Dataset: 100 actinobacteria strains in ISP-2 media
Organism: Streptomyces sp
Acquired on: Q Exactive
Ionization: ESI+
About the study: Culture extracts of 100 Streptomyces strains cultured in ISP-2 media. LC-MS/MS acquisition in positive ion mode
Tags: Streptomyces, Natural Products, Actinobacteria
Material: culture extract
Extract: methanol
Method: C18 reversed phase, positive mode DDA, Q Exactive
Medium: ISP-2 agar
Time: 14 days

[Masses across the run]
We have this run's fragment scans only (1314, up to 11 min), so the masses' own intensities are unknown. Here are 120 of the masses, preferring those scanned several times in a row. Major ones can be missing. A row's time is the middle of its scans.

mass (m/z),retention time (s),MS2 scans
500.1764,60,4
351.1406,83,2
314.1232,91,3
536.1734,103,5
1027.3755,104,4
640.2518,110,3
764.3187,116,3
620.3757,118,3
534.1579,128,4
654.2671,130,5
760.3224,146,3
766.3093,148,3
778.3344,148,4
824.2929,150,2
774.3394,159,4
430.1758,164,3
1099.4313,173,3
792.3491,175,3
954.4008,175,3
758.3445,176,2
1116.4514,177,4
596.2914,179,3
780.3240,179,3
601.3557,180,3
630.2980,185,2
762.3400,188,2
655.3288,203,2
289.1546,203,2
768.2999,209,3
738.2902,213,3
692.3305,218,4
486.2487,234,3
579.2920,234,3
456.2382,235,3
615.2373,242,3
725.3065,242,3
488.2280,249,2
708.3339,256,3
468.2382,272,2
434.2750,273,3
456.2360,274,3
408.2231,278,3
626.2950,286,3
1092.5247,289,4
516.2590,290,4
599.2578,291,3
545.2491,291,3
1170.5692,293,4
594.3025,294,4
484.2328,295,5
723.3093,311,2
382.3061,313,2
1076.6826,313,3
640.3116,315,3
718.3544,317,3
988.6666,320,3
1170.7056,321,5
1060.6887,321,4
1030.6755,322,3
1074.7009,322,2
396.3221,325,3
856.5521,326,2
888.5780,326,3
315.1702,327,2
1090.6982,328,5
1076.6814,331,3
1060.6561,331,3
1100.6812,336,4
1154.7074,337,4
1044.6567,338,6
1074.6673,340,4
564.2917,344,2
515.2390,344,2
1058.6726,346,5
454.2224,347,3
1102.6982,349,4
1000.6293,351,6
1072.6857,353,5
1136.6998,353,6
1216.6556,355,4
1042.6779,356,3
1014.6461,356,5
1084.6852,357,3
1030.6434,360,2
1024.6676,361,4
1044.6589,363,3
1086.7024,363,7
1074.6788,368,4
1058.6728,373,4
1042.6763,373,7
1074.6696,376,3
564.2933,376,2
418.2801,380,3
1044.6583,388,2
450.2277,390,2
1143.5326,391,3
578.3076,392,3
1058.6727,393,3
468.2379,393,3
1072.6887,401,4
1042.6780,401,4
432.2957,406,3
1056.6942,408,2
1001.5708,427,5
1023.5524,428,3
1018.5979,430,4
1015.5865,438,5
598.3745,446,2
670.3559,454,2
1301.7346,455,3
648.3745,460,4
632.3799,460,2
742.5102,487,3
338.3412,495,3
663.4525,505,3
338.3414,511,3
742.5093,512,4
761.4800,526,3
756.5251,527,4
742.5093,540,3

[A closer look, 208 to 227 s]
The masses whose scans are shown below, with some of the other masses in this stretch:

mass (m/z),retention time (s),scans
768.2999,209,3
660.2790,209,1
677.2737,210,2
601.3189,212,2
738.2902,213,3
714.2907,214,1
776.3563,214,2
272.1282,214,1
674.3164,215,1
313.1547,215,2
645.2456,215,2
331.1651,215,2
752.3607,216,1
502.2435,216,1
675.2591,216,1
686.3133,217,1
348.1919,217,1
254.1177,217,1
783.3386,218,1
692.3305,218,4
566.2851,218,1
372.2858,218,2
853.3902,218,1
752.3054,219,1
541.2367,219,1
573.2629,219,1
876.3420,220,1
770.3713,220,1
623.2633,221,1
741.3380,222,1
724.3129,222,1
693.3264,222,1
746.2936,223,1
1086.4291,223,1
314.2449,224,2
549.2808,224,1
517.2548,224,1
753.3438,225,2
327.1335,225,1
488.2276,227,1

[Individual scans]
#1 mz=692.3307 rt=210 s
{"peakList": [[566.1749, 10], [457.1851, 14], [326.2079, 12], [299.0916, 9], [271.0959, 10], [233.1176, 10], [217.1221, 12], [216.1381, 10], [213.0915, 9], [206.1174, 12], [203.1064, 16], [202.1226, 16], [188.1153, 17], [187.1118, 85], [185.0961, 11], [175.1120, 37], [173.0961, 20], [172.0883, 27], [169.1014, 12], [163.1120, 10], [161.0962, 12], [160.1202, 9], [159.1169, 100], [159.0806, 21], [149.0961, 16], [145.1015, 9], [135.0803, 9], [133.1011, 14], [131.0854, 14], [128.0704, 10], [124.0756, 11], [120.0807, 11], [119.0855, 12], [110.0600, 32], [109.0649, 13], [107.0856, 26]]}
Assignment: Low-mass fragments fit 169.1014 C13H13+, 163.1120 C11H15O+, 159.1169 C12H15+, 149.0961 C10H13O+, 145.1015 C11H13+, 133.1011 C10H13+, 131.0854 C10H11+, 120.0807 C8H10N+, 119.0855 C9H11+, 109.0649 C7H9O+, 107.0856 C8H11+. Tentative formulas, best first: C35H50NO13+ 0.08. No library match.

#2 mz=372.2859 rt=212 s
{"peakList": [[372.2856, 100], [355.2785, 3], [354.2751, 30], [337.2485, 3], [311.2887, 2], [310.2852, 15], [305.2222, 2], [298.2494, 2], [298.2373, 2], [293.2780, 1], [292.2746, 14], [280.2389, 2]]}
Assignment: C19H38N3O4+; most likely C19H37N3O4 as [M+H]+. No structure assigned. Estimated probability 0.86.
Peak formulas, by exact mass:
372.2856 = precursor
354.2751 = C19H36N3O3+ (H2O lost)
337.2485 = C19H33N2O3+ (H2O + NH3 lost)
310.2852 = C18H36N3O+ (CH2O3 lost)
305.2222 = C18H29N2O2+
298.2494 = C16H32N3O2+ (C3H6O2 lost)
298.2373 = C17H32NO3+ (C2H6N2O lost)
292.2746 = C18H34N3+ (CH4O4 lost)
280.2389 = C16H30N3O+ (C3H8O3 lost)

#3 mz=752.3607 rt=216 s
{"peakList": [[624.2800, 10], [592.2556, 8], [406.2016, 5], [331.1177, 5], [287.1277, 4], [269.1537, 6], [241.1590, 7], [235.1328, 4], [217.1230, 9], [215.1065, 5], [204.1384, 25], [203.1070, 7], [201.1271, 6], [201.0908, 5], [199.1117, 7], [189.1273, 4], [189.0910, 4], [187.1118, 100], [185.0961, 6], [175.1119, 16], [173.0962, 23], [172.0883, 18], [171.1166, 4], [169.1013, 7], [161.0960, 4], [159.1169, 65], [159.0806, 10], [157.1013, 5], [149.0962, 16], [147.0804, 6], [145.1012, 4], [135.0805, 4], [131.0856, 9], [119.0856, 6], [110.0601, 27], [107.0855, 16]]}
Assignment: [M+H]+ of C36H53N3O14; a weak lead is COC1C=CC=C(C)C(=O)NC2=CC(=O)C(NCCOC3OC(CO)C(O)C(O)C3O)=C(CC(C)CC(OC)C(O)C(C)C=C(C)C1OC(N)=O)C2=O or something close to it. Estimated probability 0.69.
Peak formulas, by exact mass:
624.2800 = C34H42NO10+
592.2556 = C33H38NO9+
331.1177 = C18H19O6+
269.1537 = C18H21O2+
241.1590 = C17H21O+
235.1328 = C14H19O3+
217.1230 = C14H17O2+
215.1065 = C14H15O2+
204.1384 = C13H18NO+
203.1070 = C13H15O2+
201.1271 = C14H17O+
201.0908 = C13H13O2+
199.1117 = C14H15O+
189.1273 = C13H17O+
189.0910 = C12H13O2+
187.1118 = C13H15O+
185.0961 = C13H13O+
175.1119 = C12H15O+
173.0962 = C12H13O+
172.0883 = C12H12O+•
171.1166 = C13H15+
169.1013 = C13H13+
161.0960 = C11H13O+
159.1169 = C12H15+
159.0806 = C11H11O+
157.1013 = C12H13+
149.0962 = C10H13O+
147.0804 = C10H11O+
145.1012 = C11H13+
135.0805 = C9H11O+
131.0856 = C10H11+
119.0856 = C9H11+
110.0601 = C6H8NO+
107.0855 = C8H11+

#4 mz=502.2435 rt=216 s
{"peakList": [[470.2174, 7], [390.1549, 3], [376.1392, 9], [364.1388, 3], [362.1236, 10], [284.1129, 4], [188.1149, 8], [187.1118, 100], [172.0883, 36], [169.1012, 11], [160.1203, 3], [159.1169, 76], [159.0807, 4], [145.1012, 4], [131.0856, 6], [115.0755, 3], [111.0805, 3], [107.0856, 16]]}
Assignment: Best ion formula, uncertain: C27H36NO8+. Estimated probability 0.79.
Peak formulas, by exact mass:
470.2174 = C26H32NO7+ (CH4O lost)
376.1392 = C19H22NO7+
362.1236 = C18H20NO7+
284.1129 = C13H18NO6+
187.1118 = C13H15O+
172.0883 = C12H12O+•
169.1012 = C13H13+
159.1169 = C12H15+
145.1012 = C11H13+
131.0856 = C10H11+
107.0856 = C8H11+

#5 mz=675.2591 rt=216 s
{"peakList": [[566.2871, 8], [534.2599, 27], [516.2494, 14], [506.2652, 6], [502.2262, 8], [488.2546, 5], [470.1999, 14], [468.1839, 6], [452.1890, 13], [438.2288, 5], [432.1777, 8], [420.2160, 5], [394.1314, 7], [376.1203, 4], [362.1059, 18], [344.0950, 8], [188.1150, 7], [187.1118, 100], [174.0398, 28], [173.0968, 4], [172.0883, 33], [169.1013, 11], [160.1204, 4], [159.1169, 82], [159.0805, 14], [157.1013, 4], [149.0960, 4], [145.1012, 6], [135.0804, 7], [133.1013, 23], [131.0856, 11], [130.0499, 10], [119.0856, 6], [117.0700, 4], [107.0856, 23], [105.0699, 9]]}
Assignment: Low-mass fragments fit 169.1013 C13H13+, 159.1169 C12H15+, 145.1012 C11H13+, 133.1013 C10H13+, 131.0856 C10H11+, 130.0499 C5H8NO3+, 119.0856 C9H11+, 107.0856 C8H11+, 105.0699 C8H9+. No formula scored well. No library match.

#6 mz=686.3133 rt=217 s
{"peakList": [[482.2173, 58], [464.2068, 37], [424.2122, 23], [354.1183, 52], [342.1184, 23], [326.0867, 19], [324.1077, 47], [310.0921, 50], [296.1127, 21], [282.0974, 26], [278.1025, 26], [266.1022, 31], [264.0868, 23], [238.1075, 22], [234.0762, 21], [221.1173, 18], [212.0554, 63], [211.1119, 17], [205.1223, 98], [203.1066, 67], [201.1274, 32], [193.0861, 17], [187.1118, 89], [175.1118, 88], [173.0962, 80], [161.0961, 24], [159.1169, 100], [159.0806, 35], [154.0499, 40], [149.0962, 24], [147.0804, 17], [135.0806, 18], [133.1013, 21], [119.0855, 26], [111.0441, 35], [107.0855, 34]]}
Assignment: Low-mass fragments fit 159.1169 C12H15+, 154.0499 C7H8NO3+, 149.0962 C10H13O+, 135.0806 C9H11O+, 133.1013 C10H13+, 119.0855 C9H11+, 111.0441 C6H7O2+, 107.0855 C8H11+. No formula scored well. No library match.

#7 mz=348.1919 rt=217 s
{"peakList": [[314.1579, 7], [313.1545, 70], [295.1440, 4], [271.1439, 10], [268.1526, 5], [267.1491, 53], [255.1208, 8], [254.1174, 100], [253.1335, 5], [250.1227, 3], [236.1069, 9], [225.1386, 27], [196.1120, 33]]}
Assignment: C18H26N3O4+; most likely C18H22N2O4 as [M+NH4]+. No structure assigned. Estimated probability 0.99.
Peak formulas, by exact mass:
313.1545 = C18H21N2O3+ (H2O + NH3 lost)
295.1440 = C18H19N2O2+ (2 H2O + NH3 lost)
271.1439 = C16H19N2O2+ (C2H7NO2 lost)
267.1491 = C17H19N2O+
254.1174 = C16H16NO2+
253.1335 = C16H17N2O+
236.1069 = C16H14NO+
225.1386 = C15H17N2+
196.1120 = C14H14N+

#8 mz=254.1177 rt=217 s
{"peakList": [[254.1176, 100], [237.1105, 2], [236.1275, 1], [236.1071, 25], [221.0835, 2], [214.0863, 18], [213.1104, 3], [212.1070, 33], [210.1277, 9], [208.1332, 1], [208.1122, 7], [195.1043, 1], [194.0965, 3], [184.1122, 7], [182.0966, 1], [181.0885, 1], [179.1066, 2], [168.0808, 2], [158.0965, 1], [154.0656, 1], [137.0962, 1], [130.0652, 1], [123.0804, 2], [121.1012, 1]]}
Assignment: The ion is C16H16NO2+. Estimated probability 0.99.
Peak formulas, by exact mass:
254.1176 = precursor
236.1071 = C16H14NO+ (H2O lost)
214.0863 = C13H12NO2+ (C3H4 lost)
212.1070 = C14H14NO+ (C2H2O lost)
210.1277 = C15H16N+ (CO2 lost)
208.1122 = C15H14N+ (CH2O2 lost)
194.0965 = C14H12N+ (C2H4O2 lost)
184.1122 = C13H14N+ (C3H2O2 lost)
168.0808 = C12H10N+ (C4H6O2 lost)
158.0965 = C11H12N+ (C5H4O2 lost)
154.0656 = C11H8N+
123.0804 = C8H11O+

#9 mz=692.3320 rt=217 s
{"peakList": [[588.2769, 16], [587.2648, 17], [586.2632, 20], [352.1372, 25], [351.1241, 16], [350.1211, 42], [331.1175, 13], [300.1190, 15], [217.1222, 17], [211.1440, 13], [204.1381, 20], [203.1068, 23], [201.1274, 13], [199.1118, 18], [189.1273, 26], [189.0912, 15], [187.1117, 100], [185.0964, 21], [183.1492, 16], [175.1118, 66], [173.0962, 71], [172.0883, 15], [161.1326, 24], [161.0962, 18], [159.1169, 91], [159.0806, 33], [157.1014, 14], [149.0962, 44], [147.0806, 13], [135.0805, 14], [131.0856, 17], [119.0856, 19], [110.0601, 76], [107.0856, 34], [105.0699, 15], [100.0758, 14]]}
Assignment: Low-mass fragments fit 161.1326 C12H17+, 159.1169 C12H15+, 157.1014 C12H13+, 149.0962 C10H13O+, 135.0805 C9H11O+, 131.0856 C10H11+, 119.0856 C9H11+, 110.0601 C6H8NO+, 107.0856 C8H11+, 105.0699 C8H9+, 100.0758 C5H10NO+. Tentative formulas, best first: C28H54NO18+ 0.33. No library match.

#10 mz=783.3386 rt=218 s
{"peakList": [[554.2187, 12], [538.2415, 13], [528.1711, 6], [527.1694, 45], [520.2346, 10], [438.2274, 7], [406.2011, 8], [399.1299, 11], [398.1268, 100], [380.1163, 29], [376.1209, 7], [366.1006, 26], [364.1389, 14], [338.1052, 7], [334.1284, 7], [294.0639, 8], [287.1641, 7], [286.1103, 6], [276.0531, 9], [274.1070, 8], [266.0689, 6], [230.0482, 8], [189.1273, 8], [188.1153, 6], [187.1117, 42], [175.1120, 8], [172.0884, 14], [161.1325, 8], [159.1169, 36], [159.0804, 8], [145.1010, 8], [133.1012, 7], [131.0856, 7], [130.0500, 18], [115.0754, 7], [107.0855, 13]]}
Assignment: Low-mass fragments fit 161.1325 C12H17+, 159.1169 C12H15+, 145.1010 C11H13+, 133.1012 C10H13+, 131.0856 C10H11+, 130.0500 C5H8NO3+, 115.0754 C6H11O2+, 107.0855 C8H11+. No formula scored well. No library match.

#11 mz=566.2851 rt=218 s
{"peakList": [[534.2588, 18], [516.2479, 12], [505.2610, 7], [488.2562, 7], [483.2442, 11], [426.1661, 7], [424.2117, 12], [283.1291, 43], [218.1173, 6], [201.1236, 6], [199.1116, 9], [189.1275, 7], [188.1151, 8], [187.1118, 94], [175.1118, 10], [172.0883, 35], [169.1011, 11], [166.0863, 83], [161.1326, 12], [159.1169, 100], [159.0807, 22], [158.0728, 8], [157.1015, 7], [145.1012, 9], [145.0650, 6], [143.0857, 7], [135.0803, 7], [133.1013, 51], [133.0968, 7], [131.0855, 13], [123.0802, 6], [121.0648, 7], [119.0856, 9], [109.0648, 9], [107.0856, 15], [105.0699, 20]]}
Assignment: Neutral losses: CH4O to 534.2588. Low-mass fragments fit 169.1011 C13H13+, 161.1326 C12H17+, 159.1169 C12H15+, 157.1015 C12H13+, 145.1012 C11H13+, 143.0857 C11H11+, 133.1013 C10H13+, 133.0968 C5H13N2O2+, 131.0855 C10H11+, 121.0648 C8H9O+, 119.0856 C9H11+, 109.0648 C7H9O+, 107.0856 C8H11+, 105.0699 C8H9+. No formula scored well. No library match.

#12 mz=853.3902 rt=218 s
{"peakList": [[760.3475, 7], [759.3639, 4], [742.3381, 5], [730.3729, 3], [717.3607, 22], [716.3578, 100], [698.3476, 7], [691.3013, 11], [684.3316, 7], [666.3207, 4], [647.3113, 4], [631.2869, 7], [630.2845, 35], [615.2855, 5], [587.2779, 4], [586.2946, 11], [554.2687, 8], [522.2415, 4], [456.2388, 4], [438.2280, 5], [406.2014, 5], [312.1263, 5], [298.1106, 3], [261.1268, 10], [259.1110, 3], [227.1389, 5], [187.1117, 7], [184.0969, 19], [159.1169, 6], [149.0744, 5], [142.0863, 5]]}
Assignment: Best ion formula, uncertain: C40H58N6NaO13+. This ion alone may not settle the call. Estimated probability 0.69.
Peak formulas, by exact mass:
227.1389 = C11H19N2O3+
187.1117 = C13H15O+
184.0969 = C9H14NO3+
159.1169 = C12H15+
142.0863 = C7H12NO2+

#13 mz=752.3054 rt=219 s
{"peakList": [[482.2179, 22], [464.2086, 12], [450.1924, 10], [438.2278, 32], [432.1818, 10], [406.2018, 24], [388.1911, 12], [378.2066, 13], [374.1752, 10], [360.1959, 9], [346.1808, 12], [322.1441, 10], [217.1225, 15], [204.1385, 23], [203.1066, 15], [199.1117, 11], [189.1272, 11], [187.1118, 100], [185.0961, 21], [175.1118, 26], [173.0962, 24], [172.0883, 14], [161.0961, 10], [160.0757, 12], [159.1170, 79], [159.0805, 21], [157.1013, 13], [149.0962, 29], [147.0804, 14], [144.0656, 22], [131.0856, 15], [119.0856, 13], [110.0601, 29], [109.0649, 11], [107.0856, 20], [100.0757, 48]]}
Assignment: Low-mass fragments fit 159.1170 C12H15+, 157.1013 C12H13+, 149.0962 C10H13O+, 144.0656 C6H10NO3+, 131.0856 C10H11+, 119.0856 C9H11+, 110.0601 C6H8NO+, 109.0649 C7H9O+, 107.0856 C8H11+, 100.0757 C5H10NO+. Tentative formulas, best first: C43H46NO11+ 0.34. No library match.

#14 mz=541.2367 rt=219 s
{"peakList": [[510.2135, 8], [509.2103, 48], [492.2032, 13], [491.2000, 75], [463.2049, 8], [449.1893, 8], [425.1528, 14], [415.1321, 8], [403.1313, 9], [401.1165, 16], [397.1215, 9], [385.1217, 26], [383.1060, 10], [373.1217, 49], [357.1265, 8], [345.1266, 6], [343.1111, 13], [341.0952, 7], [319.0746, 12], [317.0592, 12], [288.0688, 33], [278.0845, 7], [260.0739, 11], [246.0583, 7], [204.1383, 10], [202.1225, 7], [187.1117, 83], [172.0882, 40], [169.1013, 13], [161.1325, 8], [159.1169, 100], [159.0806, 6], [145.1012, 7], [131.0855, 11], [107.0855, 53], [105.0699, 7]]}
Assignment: C29H37N2O6S+; most likely C29H36N2O6S as [M+H]+. No structure assigned. Estimated probability 0.74.
Peak formulas, by exact mass:
509.2103 = C28H33N2O5S+ (CH4O lost)
491.2000 = C28H31N2O4S+
463.2049 = C27H31N2O3S+ (C2H6O3 lost)
449.1893 = C26H29N2O3S+ (C3H8O3 lost)
425.1528 = C23H25N2O4S+
415.1321 = C21H23N2O5S+
403.1313 = C20H23N2O5S+
401.1165 = C20H21N2O5S+
397.1215 = C21H21N2O4S+
385.1217 = C20H21N2O4S+
383.1060 = C20H19N2O4S+
373.1217 = C19H21N2O4S+
357.1265 = C19H21N2O3S+
343.1111 = C18H19N2O3S+
341.0952 = C18H17N2O3S+
319.0746 = C15H15N2O4S+
317.0592 = C15H13N2O4S+
288.0688 = C15H14NO3S+
278.0845 = C14H16NO3S+
260.0739 = C14H14NO2S+
246.0583 = C13H12NO2S+
204.1383 = C13H18NO+
202.1225 = C13H16NO+
187.1117 = C13H15O+
172.0882 = C12H12O+•
169.1013 = C13H13+
161.1325 = C12H17+
159.1169 = C12H15+
159.0806 = C11H11O+
145.1012 = C11H13+
131.0855 = C10H11+
107.0855 = C8H11+
105.0699 = C8H9+

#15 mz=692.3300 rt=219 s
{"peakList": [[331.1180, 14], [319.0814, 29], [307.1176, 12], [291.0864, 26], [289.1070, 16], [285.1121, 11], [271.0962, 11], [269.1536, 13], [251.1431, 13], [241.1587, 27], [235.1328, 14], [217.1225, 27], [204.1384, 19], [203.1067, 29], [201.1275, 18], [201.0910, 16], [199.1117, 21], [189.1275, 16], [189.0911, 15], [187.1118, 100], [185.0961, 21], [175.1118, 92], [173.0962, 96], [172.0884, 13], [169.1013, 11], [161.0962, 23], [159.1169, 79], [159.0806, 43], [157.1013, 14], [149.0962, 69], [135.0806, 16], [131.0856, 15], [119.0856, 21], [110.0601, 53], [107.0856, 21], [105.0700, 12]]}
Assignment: Low-mass fragments fit 169.1013 C13H13+, 159.1169 C12H15+, 157.1013 C12H13+, 149.0962 C10H13O+, 135.0806 C9H11O+, 131.0856 C10H11+, 119.0856 C9H11+, 110.0601 C6H8NO+, 107.0856 C8H11+, 105.0700 C8H9+. Tentative formulas, best first: C35H50NO13+ 0.15. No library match.

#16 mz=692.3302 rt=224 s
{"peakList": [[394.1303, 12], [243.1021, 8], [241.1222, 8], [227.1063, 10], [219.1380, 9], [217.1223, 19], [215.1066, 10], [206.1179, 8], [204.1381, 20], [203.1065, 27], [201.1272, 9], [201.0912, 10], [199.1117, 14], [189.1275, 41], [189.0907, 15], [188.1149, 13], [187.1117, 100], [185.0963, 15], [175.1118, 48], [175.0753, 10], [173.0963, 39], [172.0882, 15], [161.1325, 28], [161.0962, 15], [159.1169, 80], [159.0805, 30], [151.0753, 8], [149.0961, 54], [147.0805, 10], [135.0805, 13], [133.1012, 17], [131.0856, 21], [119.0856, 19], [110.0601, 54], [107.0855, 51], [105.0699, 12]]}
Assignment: Low-mass fragments fit 161.1325 C12H17+, 159.1169 C12H15+, 149.0961 C10H13O+, 135.0805 C9H11O+, 133.1012 C10H13+, 131.0856 C10H11+, 119.0856 C9H11+, 110.0601 C6H8NO+, 107.0855 C8H11+, 105.0699 C8H9+. Tentative formulas, best first: C35H50NO13+ 0.13. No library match.

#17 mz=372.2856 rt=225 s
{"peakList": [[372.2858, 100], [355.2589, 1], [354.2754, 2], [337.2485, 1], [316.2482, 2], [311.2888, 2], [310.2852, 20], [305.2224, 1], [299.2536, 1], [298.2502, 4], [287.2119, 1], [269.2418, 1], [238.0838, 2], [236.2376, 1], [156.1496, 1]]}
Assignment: C19H38N3O4+; most likely C19H37N3O4 as [M+H]+. No structure assigned. Estimated probability 0.86.
Peak formulas, by exact mass:
372.2858 = precursor
354.2754 = C19H36N3O3+ (H2O lost)
316.2482 = C17H34NO4+ (C2H4N2 lost)
310.2852 = C18H36N3O+ (CH2O3 lost)
305.2224 = C18H29N2O2+
156.1496 = C8H18N3+

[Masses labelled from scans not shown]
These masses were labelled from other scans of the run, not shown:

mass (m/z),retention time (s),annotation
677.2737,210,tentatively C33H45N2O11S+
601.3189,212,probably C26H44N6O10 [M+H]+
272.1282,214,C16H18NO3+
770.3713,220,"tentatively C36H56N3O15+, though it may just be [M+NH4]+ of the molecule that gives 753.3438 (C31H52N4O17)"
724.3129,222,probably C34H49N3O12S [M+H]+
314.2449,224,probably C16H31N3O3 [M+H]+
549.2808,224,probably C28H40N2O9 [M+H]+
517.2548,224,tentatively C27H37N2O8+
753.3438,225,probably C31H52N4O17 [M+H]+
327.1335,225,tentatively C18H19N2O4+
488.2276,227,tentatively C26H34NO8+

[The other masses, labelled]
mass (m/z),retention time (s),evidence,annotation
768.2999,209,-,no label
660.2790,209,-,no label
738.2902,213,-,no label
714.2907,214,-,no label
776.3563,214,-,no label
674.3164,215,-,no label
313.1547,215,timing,probably [M+H-H2O]+ of the molecule that gives 348.1919 (C18H22N2O4)
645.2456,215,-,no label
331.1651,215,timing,probably [M+H]+ of the molecule that gives 348.1919 (C18H22N2O4)
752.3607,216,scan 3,"tentatively COC1C=CC=C(C)C(=O)NC2=CC(=O)C(NCCOC3OC(CO)C(O)C(O)C3O)=C(CC(C)CC(OC)C(O)C(C)C=C(C)C1OC(N)=O)C2=O or an isomer, C36H53N3O14 [M+H]+"
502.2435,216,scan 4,tentatively C27H36NO8+
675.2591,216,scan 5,no label
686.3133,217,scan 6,no label
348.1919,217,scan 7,probably C18H22N2O4 [M+NH4]+
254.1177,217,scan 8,C16H16NO2+
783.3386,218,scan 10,no label
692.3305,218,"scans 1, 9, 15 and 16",no label
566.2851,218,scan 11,no label
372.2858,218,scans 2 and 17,probably C19H37N3O4 [M+H]+
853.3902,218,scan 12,tentatively C40H58N6NaO13+
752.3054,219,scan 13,no label
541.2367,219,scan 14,probably C29H36N2O6S [M+H]+
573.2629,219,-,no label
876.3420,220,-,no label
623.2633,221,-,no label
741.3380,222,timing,probably [M+NH4]+ of the molecule that gives 724.3129 (C34H49N3O12S)
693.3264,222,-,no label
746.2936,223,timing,probably [M+Na]+ of the molecule that gives 724.3129 (C34H49N3O12S)
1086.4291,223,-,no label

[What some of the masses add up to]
- At 217 s, 3 masses probably come from one molecule, C18H22N2O4: 348.1919 [M+NH4]+, 331.1651 [M+H]+ and 313.1547 [M+H-H2O]+.
- At 222 s, 3 masses probably come from one molecule, C34H49N3O12S: 724.3129 [M+H]+, 746.2936 [M+Na]+ and 741.3380 [M+NH4]+.